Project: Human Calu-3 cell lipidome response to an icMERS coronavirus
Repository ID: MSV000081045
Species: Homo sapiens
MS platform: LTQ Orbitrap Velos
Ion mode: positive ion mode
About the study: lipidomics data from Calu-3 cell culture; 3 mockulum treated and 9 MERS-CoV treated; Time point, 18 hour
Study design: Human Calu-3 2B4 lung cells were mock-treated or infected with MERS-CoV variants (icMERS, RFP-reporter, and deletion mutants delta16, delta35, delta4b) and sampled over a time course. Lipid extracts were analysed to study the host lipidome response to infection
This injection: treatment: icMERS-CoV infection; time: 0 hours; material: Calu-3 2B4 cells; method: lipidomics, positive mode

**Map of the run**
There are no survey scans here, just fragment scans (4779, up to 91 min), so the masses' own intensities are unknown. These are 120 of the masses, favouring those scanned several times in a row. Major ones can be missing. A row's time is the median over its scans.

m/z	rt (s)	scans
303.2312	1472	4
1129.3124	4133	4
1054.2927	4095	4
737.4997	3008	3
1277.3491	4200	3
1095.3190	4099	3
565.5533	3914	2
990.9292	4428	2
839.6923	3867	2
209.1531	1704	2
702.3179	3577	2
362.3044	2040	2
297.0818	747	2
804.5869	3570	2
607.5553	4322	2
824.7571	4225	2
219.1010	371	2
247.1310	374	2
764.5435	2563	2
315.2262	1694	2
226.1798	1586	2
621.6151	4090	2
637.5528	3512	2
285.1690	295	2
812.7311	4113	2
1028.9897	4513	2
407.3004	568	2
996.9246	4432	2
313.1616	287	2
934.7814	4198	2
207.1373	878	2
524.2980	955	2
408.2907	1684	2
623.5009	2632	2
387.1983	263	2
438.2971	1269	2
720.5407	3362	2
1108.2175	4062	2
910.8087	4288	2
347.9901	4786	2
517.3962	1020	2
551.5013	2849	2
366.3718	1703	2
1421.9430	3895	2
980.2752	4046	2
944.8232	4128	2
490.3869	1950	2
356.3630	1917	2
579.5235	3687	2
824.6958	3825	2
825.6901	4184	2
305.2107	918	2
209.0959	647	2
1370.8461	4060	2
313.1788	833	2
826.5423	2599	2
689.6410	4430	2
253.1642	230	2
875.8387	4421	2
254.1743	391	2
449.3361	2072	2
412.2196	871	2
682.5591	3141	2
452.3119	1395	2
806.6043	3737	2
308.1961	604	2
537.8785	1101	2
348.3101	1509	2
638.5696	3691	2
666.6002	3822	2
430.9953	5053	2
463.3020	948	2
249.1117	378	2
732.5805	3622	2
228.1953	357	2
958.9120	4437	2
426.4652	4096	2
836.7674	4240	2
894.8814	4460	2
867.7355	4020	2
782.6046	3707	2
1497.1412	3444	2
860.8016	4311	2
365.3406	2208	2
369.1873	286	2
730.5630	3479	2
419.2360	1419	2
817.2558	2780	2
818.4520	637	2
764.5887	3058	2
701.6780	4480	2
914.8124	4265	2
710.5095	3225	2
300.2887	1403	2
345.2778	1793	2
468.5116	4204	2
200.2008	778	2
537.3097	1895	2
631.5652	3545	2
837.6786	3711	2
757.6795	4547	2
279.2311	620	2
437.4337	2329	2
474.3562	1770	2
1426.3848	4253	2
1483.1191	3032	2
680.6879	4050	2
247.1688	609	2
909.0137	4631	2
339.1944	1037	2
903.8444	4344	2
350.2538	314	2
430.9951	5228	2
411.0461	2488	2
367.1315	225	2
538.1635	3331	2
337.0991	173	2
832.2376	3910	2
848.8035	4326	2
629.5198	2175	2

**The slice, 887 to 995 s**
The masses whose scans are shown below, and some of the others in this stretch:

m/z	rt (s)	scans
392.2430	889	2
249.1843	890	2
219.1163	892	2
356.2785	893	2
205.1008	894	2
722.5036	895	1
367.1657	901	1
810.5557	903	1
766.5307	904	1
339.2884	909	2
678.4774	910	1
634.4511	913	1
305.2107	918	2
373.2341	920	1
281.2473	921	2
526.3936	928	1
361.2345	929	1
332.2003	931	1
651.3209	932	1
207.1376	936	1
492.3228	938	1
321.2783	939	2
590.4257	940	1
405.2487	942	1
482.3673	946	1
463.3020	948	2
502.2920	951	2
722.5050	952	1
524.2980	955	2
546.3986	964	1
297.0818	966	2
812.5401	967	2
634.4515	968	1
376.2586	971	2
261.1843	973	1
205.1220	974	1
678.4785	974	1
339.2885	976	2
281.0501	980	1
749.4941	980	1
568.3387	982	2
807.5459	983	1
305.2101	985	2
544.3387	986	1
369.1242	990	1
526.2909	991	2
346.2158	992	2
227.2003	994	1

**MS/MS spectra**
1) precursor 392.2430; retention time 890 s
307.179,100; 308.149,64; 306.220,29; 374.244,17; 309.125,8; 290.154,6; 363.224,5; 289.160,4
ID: Ranked ion formulas (unconfirmed): C22H34NO5+, score 0.32.

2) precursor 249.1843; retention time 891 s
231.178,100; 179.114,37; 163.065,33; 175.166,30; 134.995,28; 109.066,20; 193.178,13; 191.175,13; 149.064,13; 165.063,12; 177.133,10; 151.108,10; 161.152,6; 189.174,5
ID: Ion formula probably C16H25O2+. A better scan would help confirm this. Much of the strong signal is not assigned to this ion.

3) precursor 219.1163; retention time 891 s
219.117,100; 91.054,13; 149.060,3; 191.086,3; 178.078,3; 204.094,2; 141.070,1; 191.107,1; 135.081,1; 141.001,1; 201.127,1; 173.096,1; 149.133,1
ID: Ion formula probably C17H15+. (p = 0.51).
Ranked candidates for C17H16O [M+H-H2O]+: OCC12CCC(c3ccccc31)c1ccccc12 0.16; 2-benzhydrylidenecyclobutan-1-ol, OC1CCC1=C(c1ccccc1)c1ccccc1 0.04; OCC1CC2c3ccccc3C1c1ccccc12 0.03; other 0.77
Fragment ions: 219.117 precursor; 204.094 C16H12+•; 191.086 C15H11+ (loss of C2H4); 178.078 C14H10+•; 141.070 C11H9+ (loss of C6H6); 91.054 C7H7+ (loss of C10H8)

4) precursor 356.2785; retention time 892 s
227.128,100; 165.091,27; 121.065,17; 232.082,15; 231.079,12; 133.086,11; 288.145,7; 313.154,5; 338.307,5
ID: [M+NH4]+ of C20H34O4; best candidate, uncertain: CC(C)(C)CC(C)(C)c1ccc(OCCOCCOCCO)cc1. A better scan would help confirm this. (p = 0.63).
Ranked candidates for C20H34O4 [M+NH4]+: CC(C)(C)CC(C)(C)c1ccc(OCCOCCOCCO)cc1 0.63; CCCCCC(C)(C)c1ccc(OCCOCCOCCO)cc1 0.03; other 0.34
Fragment ions: 227.128 C12H19O4+ (loss of C8H19N); 165.091 C10H13O2+; 121.065 C8H9O+

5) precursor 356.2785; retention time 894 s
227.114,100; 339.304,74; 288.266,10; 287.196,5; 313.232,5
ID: Composition C20H38NO4+; not identified further. A better scan would help confirm this.

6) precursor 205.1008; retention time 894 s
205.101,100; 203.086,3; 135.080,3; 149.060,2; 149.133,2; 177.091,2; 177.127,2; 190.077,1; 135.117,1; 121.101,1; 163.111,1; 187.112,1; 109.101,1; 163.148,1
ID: Low-mass fragments fit 109.101 C8H13+.

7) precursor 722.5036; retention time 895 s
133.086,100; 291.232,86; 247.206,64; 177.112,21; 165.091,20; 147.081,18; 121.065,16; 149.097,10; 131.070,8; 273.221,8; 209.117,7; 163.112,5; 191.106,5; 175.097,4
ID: Tentatively CCCCCCCCCc1ccc(OCCOCCOCCOCCOCCOCCOCCOCCOCCOCCOCCO)cc1 or a related isomer (C37H68O12, [M+NH4]+). (p = 0.53). Class: Phenol ethers.
Ranked candidates for C37H68O12 [M+NH4]+: CCCCCCCCCc1ccc(OCCOCCOCCOCCOCCOCCOCCOCCOCCOCCOCCO)cc1 0.39; CCCCCCC(C)(C)c1ccc(OCCOCCOCCOCCOCCOCCOCCOCCOCCOCCOCCO)cc1 0.05; CCC(C)CCC(CC)c1ccc(OCCOCCOCCOCCOCCOCCOCCOCCOCCOCCOCCO)cc1 0.05; CCCCCC(C)(CC)c1ccc(OCCOCCOCCOCCOCCOCCOCCOCCOCCOCCOCCO)cc1 0.04; other 0.47
Fragment ions: 291.232 C19H31O2+; 273.221 C19H29O+; 247.206 C17H27O+; 209.117 C12H17O3+; 191.106 C12H15O2+; 177.112 C8H17O4+; 175.097 C8H15O4+; 165.091 C10H13O2+; 163.112 C11H15O+; 149.097 C10H13O+; 147.081 C10H11O+; 133.086 C6H13O3+; 131.070 C6H11O3+; 121.065 C8H9O+

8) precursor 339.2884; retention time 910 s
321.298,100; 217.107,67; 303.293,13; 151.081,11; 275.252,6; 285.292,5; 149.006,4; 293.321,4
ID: Composition C21H39O3+; not identified further. A better scan would help confirm this. Much of the strong signal is not assigned to this ion.

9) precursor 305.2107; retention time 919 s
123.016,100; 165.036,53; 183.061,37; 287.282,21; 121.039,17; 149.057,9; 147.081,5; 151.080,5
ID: Composition C19H29O3+; not identified further. A better scan would help confirm this. Much of the strong signal is not assigned to this ion.

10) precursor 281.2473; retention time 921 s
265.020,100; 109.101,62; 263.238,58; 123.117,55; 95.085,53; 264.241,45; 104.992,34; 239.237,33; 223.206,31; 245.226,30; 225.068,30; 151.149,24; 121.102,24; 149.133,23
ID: Composition C18H33O2+; not identified further. A better scan would help confirm this. (p = 0.91).
Fragment ions: 263.238 C18H31O+ (loss of H2O); 245.226 C18H29+ (loss of 2 H2O); 239.237 C16H31O+ (loss of C2H2O); 223.206 C15H27O+ (loss of C3H6O); 151.149 C11H19+ (loss of C7H14O2); 149.133 C11H17+ (loss of C7H16O2); 123.117 C9H15+ (loss of C9H18O2); 121.102 C9H13+ (loss of C9H20O2); 109.101 C8H13+ (loss of C10H20O2); 95.085 C7H11+ (loss of C11H22O2)

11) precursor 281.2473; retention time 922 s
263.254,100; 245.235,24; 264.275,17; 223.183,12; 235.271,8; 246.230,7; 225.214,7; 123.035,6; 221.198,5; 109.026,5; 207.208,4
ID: Ion formula probably C18H33O2+. A better scan would help confirm this. Much of the strong signal is not assigned to this ion.

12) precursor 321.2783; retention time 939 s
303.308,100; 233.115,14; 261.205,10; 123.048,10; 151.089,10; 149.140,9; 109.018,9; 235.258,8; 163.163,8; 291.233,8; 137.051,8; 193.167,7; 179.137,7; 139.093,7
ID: Composition C21H37O2+; not identified further. A better scan would help confirm this. Much of the strong signal is not assigned to this ion.

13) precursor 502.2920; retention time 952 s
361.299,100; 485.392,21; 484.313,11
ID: Ion formula probably C25H45NO7P+. A better scan would help confirm this. (p = 0.71).
Ranked candidates for C25H44NO7P [M+H]+: GP-NAE 20:4, CCCCCC=CCC=CCC=CCC=CCCCC(=O)NCCOP(=O)(O)OCC(O)CO 0.22; other 0.78
Fragment ions: 361.299 C23H39NO2+•

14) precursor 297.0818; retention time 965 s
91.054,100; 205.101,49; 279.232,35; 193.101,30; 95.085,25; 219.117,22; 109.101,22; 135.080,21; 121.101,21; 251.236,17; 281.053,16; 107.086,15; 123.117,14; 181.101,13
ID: Low-mass fragments fit 95.085 C7H11+, 91.054 C7H7+. Possible markers: 91.054 (benzyl or tropylium).

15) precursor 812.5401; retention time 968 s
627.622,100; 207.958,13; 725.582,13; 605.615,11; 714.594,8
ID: Ion formula probably C44H79NO10P+. A better scan would help confirm this. Much of the strong signal is not assigned to this ion.

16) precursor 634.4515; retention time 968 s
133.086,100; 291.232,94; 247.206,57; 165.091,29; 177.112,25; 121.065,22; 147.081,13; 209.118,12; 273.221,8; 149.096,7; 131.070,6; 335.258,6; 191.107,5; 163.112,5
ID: [M+NH4]+ of C33H60O10; best candidate, uncertain: Nonoxynol-9, CCCCCCCCCc1ccc(OCCOCCOCCOCCOCCOCCOCCOCCOCCO)cc1. (p = 0.52).
Ranked candidates for C33H60O10 [M+NH4]+: Nonoxynol-9, CCCCCCCCCc1ccc(OCCOCCOCCOCCOCCOCCOCCOCCOCCO)cc1 0.52; CCC(C)CCC(CC)c1ccc(OCCOCCOCCOCCOCCOCCOCCOCCOCCO)cc1 0.07; CCC(C)CC(C)(CC)c1ccc(OCCOCCOCCOCCOCCOCCOCCOCCOCCO)cc1 0.06; CCCCCCC(C)(C)c1ccc(OCCOCCOCCOCCOCCOCCOCCOCCOCCO)cc1 0.05; other 0.30
Fragment ions: 335.258 C21H35O3+; 291.232 C19H31O2+; 273.221 C19H29O+; 247.206 C17H27O+; 209.118 C12H17O3+; 191.107 C12H15O2+; 177.112 C8H17O4+; 165.091 C10H13O2+; 163.112 C11H15O+; 149.096 C10H13O+; 147.081 C10H11O+; 133.086 C6H13O3+; 131.070 C6H11O3+; 121.065 C8H9O+

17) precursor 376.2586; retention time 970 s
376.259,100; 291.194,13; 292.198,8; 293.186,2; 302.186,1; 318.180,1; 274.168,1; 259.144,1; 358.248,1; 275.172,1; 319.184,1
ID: [M+H]+ of C21H33N3O3; best candidate, uncertain: CC(C)(C)C(=O)Nc1cc(NC(=O)C(C)(C)C)cc(NC(=O)C(C)(C)C)c1. (p = 0.53).
Ranked candidates for C21H33N3O3 [M+H]+: CC(C)(C)C(=O)Nc1cc(NC(=O)C(C)(C)C)cc(NC(=O)C(C)(C)C)c1 0.53; CC(C)(C)C(=O)Nc1ccc(NC(=O)C(C)(C)C)c(NC(=O)C(C)(C)C)c1 0.07; CCC1C=CCCC2(CC3CCC4CC5(NC(=N2)N34)OC(C)CCC5O)O1 0.03; other 0.37
Fragment ions: 376.259 precursor; 358.248 C21H32N3O2+ (loss of H2O); 318.180 C17H24N3O3+ (loss of C4H10); 302.186 C17H24N3O2+ (loss of C4H10O); 293.186 C16H25N2O3+ (loss of C5H9N); 291.194 C16H25N3O2+•; 259.144 C15H19N2O2+ (loss of C6H15NO)

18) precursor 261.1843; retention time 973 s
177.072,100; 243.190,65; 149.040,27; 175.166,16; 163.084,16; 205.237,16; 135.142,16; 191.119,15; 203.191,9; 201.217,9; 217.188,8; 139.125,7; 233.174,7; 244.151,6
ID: Ion formula probably C17H25O2+. A better scan would help confirm this. Much of the strong signal is not assigned to this ion.

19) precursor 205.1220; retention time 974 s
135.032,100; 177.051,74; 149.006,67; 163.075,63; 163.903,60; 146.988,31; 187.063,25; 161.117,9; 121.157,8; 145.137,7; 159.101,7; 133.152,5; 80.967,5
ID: Composition C13H17O2+; not identified further. A better scan would help confirm this. Much of the strong signal is not assigned to this ion.

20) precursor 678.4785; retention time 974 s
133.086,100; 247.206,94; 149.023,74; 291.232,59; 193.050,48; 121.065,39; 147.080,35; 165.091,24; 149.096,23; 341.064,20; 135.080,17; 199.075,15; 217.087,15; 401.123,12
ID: Tentatively CCCCCCCCCc1ccc(OCCOCCOCCOCCOCCOCCOCCOCCOCCOCCO)cc1 or a related isomer (C35H64O11, [M+NH4]+). (p = 0.52). Class: Phenol ethers.
Ranked candidates for C35H64O11 [M+NH4]+: CCCCCCCCCc1ccc(OCCOCCOCCOCCOCCOCCOCCOCCOCCOCCO)cc1 0.41; CCCCCCCCCc1ccccc1OCCOCCOCCOCCOCCOCCOCCOCCOCCOCCO 0.11; other 0.48
Fragment ions: 291.232 C19H31O2+; 247.206 C17H27O+; 217.087 C13H13O3+; 199.075 C13H11O2+; 193.050 C10H9O4+; 165.091 C10H13O2+; 149.096 C10H13O+; 149.023 C8H5O3+; 147.080 C10H11O+; 135.080 C9H11O+; 133.086 C6H13O3+; 121.065 C8H9O+

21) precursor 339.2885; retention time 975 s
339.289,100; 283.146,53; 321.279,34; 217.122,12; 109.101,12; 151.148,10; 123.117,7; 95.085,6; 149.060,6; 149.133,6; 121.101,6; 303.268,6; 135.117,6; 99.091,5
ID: Composition C21H39O3+; not identified further. (p = 0.99).
Fragment ions: 339.289 precursor; 321.279 C21H37O2+ (loss of H2O); 303.268 C21H35O+ (loss of 2 H2O); 151.148 C11H19+ (loss of C10H20O3); 149.133 C11H17+ (loss of C10H22O3); 135.117 C10H15+; 123.117 C9H15+; 121.101 C9H13+; 109.101 C8H13+; 95.085 C7H11+

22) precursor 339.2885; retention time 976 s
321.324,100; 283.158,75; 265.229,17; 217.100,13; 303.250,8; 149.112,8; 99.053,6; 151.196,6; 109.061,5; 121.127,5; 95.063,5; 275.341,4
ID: Composition C21H39O3+; not identified further. A better scan would help confirm this. Much of the strong signal is not assigned to this ion.

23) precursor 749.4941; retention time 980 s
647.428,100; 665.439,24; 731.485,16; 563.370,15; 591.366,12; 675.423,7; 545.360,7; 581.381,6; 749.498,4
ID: Precursor loses H2O to 731.485. Ranked ion formulas (unconfirmed): C41H69N2O10+, score 0.20.

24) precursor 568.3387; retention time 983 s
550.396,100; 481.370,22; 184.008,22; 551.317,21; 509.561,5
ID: Composition C30H51NO7P+; not identified further. A better scan would help confirm this. Much of the strong signal is not assigned to this ion.

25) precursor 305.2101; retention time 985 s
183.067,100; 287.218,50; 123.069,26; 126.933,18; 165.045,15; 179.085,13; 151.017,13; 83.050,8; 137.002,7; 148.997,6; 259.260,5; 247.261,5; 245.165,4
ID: Composition C19H29O3+; not identified further. A better scan would help confirm this. Much of the strong signal is not assigned to this ion.

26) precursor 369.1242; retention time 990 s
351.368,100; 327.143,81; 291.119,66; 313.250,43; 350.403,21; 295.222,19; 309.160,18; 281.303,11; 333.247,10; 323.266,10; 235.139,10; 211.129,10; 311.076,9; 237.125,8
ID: Ion formula probably C21H22O4P+. A better scan would help confirm this.

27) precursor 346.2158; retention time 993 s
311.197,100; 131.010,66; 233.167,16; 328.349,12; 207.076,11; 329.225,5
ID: Ion formula probably C24H28NO+. A better scan would help confirm this. Much of the strong signal is not assigned to this ion.

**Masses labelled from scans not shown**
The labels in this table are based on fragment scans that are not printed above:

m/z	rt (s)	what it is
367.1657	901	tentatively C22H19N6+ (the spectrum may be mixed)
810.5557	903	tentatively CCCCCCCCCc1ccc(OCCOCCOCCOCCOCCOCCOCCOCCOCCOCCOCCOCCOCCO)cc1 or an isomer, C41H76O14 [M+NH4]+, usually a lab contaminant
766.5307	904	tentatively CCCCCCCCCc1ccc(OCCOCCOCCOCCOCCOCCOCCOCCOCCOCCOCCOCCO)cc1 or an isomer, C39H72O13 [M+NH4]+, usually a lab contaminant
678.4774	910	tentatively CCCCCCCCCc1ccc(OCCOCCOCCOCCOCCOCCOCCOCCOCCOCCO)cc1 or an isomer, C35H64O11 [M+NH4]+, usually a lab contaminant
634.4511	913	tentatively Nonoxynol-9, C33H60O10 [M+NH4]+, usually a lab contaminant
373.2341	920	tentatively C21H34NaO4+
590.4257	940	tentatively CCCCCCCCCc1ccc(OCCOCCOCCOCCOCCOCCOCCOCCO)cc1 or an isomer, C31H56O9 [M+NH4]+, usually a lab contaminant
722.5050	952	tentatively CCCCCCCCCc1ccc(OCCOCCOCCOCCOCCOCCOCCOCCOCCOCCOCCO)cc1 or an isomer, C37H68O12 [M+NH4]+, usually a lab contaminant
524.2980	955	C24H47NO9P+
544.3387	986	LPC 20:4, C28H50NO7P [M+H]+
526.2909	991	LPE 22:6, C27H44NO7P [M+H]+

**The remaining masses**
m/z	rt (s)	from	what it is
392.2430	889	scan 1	no label
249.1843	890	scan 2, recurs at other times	tentatively C16H25O2+ (the spectrum may be mixed) (perhaps background, or a peak's tail)
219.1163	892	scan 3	tentatively C17H15+
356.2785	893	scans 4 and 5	tentatively CC(C)(C)CC(C)(C)c1ccc(OCCOCCOCCO)cc1, C20H34O4 [M+NH4]+, usually a lab contaminant
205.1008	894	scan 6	no label
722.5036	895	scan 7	tentatively CCCCCCCCCc1ccc(OCCOCCOCCOCCOCCOCCOCCOCCOCCOCCOCCO)cc1 or an isomer, C37H68O12 [M+NH4]+, usually a lab contaminant
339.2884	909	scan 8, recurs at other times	probably C21H39O3+ (the spectrum may be mixed) (perhaps background, or a peak's tail)
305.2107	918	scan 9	probably C19H29O3+ (the spectrum may be mixed)
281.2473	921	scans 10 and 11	probably C18H33O2+
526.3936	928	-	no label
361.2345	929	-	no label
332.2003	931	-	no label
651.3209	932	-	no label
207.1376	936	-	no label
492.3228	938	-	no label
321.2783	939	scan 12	probably C21H37O2+ (the spectrum may be mixed)
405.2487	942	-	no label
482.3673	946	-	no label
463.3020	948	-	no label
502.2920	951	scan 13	tentatively C25H45NO7P+
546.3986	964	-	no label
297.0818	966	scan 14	no label
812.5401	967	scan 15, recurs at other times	tentatively C44H79NO10P+ (the spectrum may be mixed) (perhaps background, or a peak's tail)
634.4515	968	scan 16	tentatively Nonoxynol-9, C33H60O10 [M+NH4]+, usually a lab contaminant
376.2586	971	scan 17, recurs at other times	tentatively CC(C)(C)C(=O)Nc1cc(NC(=O)C(C)(C)C)cc(NC(=O)C(C)(C)C)c1, C21H33N3O3 [M+H]+, usually a lab contaminant (perhaps background, or a peak's tail)
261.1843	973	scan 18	tentatively C17H25O2+ (the spectrum may be mixed)
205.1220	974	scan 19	probably C13H17O2+ (the spectrum may be mixed)
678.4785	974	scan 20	tentatively CCCCCCCCCc1ccc(OCCOCCOCCOCCOCCOCCOCCOCCOCCOCCO)cc1 or an isomer, C35H64O11 [M+NH4]+, usually a lab contaminant
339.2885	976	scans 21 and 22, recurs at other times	C21H39O3+ (perhaps background, or a peak's tail)
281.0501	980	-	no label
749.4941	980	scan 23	no label
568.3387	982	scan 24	probably C30H51NO7P+ (the spectrum may be mixed)
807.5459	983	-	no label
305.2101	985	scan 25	probably C19H29O3+ (the spectrum may be mixed)
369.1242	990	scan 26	tentatively C21H22O4P+
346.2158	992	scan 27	tentatively C24H28NO+ (the spectrum may be mixed)
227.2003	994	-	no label